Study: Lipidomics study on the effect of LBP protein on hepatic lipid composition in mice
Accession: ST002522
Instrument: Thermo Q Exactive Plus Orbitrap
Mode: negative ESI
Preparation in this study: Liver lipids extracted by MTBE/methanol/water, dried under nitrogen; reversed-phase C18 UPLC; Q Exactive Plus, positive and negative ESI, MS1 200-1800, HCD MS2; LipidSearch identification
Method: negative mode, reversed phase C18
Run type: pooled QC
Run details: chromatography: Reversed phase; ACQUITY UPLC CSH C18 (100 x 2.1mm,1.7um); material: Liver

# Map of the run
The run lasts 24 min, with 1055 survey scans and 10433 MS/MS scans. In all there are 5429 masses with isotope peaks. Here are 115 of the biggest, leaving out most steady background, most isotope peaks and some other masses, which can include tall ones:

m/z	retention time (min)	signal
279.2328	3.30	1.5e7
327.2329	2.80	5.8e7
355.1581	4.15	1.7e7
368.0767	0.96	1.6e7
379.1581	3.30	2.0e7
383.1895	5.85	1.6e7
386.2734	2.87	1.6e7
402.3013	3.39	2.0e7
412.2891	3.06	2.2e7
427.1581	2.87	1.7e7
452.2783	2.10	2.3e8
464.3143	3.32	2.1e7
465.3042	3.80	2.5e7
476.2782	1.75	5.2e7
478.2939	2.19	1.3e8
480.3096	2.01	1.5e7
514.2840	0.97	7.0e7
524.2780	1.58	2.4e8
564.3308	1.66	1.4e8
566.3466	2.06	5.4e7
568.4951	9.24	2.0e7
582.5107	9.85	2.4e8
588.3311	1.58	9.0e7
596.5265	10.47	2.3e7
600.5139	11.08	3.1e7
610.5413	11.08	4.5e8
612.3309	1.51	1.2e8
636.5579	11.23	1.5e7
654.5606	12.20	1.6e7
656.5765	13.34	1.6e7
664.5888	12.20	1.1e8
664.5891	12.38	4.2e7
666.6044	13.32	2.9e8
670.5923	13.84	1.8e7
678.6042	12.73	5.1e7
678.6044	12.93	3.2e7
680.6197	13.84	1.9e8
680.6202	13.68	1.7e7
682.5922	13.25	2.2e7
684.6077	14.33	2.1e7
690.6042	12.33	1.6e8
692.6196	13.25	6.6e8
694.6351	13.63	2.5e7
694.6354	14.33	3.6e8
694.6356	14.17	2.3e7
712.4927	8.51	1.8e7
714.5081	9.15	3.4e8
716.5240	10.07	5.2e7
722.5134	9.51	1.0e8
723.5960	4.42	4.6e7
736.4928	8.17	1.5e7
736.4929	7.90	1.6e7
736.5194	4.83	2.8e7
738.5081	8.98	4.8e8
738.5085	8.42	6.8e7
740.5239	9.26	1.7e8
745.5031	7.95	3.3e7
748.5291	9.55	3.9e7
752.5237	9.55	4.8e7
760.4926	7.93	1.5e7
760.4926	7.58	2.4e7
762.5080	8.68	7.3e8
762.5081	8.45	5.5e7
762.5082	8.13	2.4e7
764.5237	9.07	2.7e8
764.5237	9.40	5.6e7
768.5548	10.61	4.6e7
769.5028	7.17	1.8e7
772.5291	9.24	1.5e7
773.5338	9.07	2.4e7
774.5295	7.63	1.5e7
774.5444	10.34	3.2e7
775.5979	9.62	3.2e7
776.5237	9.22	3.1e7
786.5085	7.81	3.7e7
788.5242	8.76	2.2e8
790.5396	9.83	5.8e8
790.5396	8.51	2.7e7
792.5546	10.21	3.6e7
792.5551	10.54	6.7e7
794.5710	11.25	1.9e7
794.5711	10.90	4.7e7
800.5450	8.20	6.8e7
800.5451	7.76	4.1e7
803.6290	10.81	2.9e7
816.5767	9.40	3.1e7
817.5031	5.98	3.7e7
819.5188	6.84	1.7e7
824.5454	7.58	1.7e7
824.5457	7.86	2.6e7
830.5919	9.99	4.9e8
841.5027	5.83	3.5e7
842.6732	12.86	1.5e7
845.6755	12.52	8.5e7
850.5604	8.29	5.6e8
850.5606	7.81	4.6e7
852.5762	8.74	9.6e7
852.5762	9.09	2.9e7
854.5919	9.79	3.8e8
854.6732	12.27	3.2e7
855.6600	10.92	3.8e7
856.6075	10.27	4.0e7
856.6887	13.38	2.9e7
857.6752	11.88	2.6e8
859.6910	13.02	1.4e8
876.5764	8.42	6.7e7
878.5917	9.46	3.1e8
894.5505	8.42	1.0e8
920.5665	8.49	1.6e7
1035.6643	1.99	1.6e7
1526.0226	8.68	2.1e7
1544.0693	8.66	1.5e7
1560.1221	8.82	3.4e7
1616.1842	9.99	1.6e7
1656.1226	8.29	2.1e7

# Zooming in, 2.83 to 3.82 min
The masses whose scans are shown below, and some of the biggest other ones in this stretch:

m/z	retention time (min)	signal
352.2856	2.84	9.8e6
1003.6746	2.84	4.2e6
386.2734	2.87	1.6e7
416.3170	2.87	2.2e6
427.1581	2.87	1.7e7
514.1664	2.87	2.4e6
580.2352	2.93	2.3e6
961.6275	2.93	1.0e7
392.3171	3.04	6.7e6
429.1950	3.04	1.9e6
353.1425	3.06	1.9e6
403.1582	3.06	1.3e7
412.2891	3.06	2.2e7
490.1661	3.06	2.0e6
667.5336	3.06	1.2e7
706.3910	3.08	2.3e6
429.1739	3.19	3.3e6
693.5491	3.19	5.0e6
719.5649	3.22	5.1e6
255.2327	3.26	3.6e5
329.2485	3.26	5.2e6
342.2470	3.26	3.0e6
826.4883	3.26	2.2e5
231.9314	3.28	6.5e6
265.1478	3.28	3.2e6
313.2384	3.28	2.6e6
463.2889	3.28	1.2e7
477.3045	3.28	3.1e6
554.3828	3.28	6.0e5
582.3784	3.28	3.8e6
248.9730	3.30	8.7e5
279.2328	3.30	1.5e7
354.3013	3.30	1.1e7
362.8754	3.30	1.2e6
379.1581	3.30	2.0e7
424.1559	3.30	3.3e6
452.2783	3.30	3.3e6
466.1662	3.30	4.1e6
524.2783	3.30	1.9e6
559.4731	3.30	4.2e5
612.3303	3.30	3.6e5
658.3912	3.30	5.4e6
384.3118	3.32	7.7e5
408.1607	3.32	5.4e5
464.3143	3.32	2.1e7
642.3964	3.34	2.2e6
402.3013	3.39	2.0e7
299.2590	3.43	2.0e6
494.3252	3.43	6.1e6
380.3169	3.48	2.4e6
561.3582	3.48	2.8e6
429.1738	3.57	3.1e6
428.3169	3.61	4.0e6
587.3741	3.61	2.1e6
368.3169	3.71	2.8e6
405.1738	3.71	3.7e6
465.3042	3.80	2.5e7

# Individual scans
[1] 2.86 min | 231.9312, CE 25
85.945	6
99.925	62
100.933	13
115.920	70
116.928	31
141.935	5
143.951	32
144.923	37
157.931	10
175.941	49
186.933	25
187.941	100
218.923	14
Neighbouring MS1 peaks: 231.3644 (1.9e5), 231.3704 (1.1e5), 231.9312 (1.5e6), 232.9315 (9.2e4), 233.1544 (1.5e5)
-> Likely inorganic or metal-containing ion. (p = 0.80)

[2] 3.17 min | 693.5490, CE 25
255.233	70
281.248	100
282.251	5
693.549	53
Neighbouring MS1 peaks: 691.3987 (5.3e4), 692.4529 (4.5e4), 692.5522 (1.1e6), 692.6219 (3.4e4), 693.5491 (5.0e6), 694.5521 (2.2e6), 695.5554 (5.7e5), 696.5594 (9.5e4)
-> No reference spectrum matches. Ranked ion formulas (unconfirmed): C44H74N2O2P- 0.09.

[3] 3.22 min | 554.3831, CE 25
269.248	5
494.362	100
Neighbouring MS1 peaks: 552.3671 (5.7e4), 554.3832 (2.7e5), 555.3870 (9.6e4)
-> Likely formula C26H56NO6P ([M+HCOO]-, ion C27H57NO8P-). (p = 0.96). Class: Glycerophospholipids.
Peaks:
269.248 C17H33O2-
494.362 C25H53NO6P- (loss of C2H4O2)

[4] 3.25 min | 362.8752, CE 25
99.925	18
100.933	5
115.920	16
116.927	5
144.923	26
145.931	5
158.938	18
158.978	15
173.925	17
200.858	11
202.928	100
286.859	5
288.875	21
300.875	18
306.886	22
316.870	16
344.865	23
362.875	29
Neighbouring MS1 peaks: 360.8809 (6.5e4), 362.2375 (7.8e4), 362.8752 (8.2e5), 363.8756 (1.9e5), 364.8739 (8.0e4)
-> Likely inorganic or metal-containing ion. (p = 0.80)

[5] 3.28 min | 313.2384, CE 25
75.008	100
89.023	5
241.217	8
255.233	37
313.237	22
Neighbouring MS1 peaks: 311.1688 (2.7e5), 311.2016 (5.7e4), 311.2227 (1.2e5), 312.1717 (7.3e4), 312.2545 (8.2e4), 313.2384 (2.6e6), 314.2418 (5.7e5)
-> Best ion formula, uncertain: C18H33O4-. A better scan would help confirm this.

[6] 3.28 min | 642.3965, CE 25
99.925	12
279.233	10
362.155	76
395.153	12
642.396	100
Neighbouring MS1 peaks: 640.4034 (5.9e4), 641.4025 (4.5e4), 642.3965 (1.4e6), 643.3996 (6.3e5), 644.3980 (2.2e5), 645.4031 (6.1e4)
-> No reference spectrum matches. Ranked ion formulas (unconfirmed): C44H52NO3- 0.66. If right, neutral C44H53NO3, [M-H]-. Under C44H52NO3-: assigned ions: 362.155 C26H20NO-, 279.233 C18H31O2-.

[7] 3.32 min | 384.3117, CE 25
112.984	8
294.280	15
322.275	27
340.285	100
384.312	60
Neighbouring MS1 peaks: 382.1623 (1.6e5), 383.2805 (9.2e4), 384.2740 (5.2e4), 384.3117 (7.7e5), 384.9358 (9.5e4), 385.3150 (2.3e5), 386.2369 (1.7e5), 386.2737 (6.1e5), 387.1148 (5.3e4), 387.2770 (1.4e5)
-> [M-H]- of C22H43NO4; probably 3-hydroxy-2-(octadecanoylamino)butanoic acid, CCCCCCCCCCCCCCCCCC(=O)NC(C(=O)O)C(C)O or a near isomer. (p = 0.73). Class: Carboxylic acids and derivatives.
Peaks:
294.280 C19H36NO- (loss of C3H6O3)
322.275 C20H36NO2- (loss of C2H6O2)
340.285 C20H38NO3- (loss of C2H4O)
384.312 C22H42NO4- precursor

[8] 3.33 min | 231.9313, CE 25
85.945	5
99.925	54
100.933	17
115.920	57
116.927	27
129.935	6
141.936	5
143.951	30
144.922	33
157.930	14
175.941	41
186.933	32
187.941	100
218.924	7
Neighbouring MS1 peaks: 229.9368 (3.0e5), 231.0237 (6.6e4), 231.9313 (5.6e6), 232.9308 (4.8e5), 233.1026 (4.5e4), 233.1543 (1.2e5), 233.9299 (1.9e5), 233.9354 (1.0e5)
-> Likely inorganic or metal-containing ion. (p = 0.80)

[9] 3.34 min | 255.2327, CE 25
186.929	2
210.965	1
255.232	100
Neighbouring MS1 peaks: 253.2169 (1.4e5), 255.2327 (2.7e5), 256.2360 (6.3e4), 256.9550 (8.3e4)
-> Likely inorganic or metal-containing ion. A better scan would help confirm this. (p = 0.78)

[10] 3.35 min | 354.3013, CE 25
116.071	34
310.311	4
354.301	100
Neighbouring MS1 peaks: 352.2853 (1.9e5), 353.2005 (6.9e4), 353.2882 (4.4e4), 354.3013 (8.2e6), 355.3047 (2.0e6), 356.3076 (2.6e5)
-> [M-H]- of C21H41NO3; a weak lead is N-Palmitoyl valine, CCCCCCCCCCCCCCCC(=O)NC(C(=O)O)C(C)C or something close to it. A better scan would help confirm this. (p = 0.53).
Peaks:
116.071 C5H10NO2-
310.311 C20H40NO- (loss of CO2)
354.301 C21H40NO3- precursor

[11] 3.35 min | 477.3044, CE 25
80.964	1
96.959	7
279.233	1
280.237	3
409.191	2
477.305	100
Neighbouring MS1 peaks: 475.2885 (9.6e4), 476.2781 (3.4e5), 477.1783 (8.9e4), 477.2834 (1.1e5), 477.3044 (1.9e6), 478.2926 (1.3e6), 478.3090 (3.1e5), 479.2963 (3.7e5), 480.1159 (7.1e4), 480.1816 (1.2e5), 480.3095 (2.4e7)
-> Likely formula C28H46O4S ([M-H]-, ion C28H45O4S-). (p = 0.90). Class: Steroids and steroid derivatives. A better scan would help confirm this.
Peaks:
80.964 HO3S-
96.959 HO4S-
279.233 C18H31O2-
477.305 C28H45O4S- precursor

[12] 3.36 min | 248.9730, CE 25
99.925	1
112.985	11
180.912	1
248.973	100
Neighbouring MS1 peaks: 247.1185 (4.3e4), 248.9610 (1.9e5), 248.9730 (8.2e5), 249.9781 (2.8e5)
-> Likely inorganic or metal-containing ion. A better scan would help confirm this. (p = 0.78)

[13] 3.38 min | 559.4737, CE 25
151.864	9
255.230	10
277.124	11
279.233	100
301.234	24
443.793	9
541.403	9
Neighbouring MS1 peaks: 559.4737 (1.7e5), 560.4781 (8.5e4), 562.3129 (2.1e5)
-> Best ion formula, uncertain: C36H63O4-. (p = 0.84).
Peaks:
279.233 C18H31O2-

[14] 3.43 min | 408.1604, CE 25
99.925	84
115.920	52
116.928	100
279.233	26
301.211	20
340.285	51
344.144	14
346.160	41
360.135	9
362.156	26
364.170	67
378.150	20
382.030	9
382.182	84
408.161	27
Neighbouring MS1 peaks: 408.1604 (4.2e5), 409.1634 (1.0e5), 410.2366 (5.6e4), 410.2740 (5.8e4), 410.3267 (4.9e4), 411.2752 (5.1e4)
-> Likely iron adduct ion: FeC17H35NO4Cl-. (p = 0.56)

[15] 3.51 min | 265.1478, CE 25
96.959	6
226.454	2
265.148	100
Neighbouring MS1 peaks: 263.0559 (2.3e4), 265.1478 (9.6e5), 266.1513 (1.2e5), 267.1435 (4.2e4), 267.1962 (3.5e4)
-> Ion formula C12H25O4S-; adduct and structure open. A better scan would help confirm this.

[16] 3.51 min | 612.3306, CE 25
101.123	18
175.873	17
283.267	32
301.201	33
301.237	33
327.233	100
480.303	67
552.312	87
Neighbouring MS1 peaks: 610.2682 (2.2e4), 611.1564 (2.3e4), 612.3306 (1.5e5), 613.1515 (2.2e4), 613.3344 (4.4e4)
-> lysophosphatidylcholine; LPC 22:6; C30H50NO7P; [M+HCOO]-.
Peaks:
301.237 C17H33O4-
327.233 C22H31O2-

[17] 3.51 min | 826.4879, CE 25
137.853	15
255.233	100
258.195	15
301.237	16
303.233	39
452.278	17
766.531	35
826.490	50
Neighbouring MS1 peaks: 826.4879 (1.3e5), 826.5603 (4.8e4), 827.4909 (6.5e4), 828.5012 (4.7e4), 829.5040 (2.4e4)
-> Ion formula C43H73NO12P-; adduct and structure open. (p = 0.92).
Peaks:
255.233 C16H31O2-
301.237 C17H33O4-
303.233 C20H31O2-
452.278 C21H43NO7P-
826.490 C43H73NO12P- precursor

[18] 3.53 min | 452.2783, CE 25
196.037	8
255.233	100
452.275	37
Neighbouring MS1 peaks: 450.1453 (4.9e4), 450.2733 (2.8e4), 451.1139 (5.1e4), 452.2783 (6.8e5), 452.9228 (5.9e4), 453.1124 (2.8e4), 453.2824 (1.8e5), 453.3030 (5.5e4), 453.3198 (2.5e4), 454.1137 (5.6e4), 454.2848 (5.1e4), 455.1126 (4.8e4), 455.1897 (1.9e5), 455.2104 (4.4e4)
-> lysophosphatidylethanolamine; LPE 16:0; C21H44NO7P; [M-H]-.
Peaks:
196.037 C5H11NO5P-
255.233 C16H31O2-
452.275 C21H43NO7P- precursor

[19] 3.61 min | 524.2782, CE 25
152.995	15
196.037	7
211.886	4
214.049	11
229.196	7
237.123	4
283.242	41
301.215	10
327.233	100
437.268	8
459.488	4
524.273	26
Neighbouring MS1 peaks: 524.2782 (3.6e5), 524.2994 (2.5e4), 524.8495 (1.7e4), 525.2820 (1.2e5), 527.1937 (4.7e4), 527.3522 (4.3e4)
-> lysophosphatidylethanolamine; LPE 22:6; C27H44NO7P; [M-H]-.
Peaks:
152.995 C3H6O5P-
196.037 C5H11NO5P-
214.049 C5H13NO6P-
229.196 C17H25-
283.242 C21H31-
327.233 C22H31O2-
524.273 C27H43NO7P- precursor

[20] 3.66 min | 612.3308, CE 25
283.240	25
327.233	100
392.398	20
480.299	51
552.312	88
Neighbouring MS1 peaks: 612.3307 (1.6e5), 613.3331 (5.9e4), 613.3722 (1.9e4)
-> lysophosphatidylcholine; LPC 22:6; C30H50NO7P; [M+HCOO]-.
Peaks:
327.233 C22H31O2-

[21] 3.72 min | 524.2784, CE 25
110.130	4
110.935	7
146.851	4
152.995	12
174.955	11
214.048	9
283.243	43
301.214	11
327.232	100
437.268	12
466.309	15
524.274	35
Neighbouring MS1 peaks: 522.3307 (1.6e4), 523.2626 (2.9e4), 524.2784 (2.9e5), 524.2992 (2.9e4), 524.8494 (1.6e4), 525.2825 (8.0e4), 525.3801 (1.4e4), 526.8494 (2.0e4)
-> lysophosphatidylethanolamine; LPE 22:6; C27H44NO7P; [M-H]-.
Peaks:
152.995 C3H6O5P-
214.048 C5H13NO6P-
283.243 C21H31-
327.232 C22H31O2-
524.274 C27H43NO7P- precursor

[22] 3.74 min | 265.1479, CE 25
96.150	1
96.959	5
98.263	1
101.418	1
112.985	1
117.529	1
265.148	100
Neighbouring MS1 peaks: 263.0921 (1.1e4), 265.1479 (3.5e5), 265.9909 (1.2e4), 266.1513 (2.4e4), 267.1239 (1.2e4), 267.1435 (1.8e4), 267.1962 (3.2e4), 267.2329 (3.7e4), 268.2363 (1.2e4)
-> Best ion formula, uncertain: C12H25O4S-. A better scan would help confirm this.

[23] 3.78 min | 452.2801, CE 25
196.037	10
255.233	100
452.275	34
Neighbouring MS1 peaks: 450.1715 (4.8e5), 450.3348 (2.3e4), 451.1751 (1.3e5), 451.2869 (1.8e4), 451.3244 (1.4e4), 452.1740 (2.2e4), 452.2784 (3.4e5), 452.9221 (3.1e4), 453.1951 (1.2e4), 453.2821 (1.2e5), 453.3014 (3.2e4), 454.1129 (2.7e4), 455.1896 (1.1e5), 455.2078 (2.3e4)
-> LPE 16:0, C21H44NO7P, [M-H]-; lysophosphatidylethanolamine by its class-specific fragments.
Peaks:
196.037 C5H11NO5P-
255.233 C16H31O2-
452.275 C21H43NO7P- precursor

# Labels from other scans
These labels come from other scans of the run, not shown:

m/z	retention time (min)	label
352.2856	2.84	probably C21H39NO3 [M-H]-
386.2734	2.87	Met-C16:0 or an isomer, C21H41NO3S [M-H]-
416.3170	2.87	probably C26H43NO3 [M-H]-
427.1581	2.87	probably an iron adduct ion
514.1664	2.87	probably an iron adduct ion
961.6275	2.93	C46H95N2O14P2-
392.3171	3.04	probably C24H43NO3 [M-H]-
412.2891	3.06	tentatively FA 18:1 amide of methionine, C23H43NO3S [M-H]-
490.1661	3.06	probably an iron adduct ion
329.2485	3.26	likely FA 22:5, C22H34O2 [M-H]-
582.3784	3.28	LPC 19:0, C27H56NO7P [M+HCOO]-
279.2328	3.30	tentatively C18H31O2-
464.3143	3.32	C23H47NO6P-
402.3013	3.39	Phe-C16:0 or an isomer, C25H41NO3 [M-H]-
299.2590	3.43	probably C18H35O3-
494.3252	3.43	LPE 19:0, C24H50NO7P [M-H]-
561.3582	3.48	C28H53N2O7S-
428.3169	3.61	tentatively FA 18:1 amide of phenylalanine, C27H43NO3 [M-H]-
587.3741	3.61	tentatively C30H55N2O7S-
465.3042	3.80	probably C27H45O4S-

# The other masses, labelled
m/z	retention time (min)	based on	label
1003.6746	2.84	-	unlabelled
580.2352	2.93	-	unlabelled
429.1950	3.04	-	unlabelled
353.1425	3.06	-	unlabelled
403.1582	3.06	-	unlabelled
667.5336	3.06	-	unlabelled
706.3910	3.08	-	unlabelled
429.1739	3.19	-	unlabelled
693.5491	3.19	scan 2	unlabelled
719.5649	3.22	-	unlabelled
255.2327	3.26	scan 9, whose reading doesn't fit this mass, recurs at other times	unlabelled (perhaps background, or a peak's tail)
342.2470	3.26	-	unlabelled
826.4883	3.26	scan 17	C43H73NO12P-
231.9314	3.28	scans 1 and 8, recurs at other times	probably an inorganic or metal-containing ion (perhaps background, or a peak's tail)
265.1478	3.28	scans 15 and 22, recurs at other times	probably C12H25O4S- (perhaps background, or a peak's tail)
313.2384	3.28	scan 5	tentatively C18H33O4-
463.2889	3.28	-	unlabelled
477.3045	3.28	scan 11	probably C28H46O4S [M-H]-
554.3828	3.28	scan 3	probably C26H56NO6P [M+HCOO]-
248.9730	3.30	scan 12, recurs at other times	probably an inorganic or metal-containing ion (perhaps background, or a peak's tail)
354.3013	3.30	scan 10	tentatively N-Palmitoyl valine or an isomer, C21H41NO3 [M-H]-
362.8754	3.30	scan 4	probably an inorganic or metal-containing ion
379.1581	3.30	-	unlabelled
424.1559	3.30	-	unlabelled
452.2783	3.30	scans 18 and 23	LPE 16:0, C21H44NO7P [M-H]-
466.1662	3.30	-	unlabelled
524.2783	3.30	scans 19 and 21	LPE 22:6, C27H44NO7P [M-H]-
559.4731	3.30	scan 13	tentatively C36H63O4-
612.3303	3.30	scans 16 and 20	LPC 22:6, C30H50NO7P [M+HCOO]-
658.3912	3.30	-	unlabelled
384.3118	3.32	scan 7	likely 3-hydroxy-2-(octadecanoylamino)butanoic acid or an isomer, C22H43NO4 [M-H]-
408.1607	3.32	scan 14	probably an iron adduct ion
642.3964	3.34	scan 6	unlabelled
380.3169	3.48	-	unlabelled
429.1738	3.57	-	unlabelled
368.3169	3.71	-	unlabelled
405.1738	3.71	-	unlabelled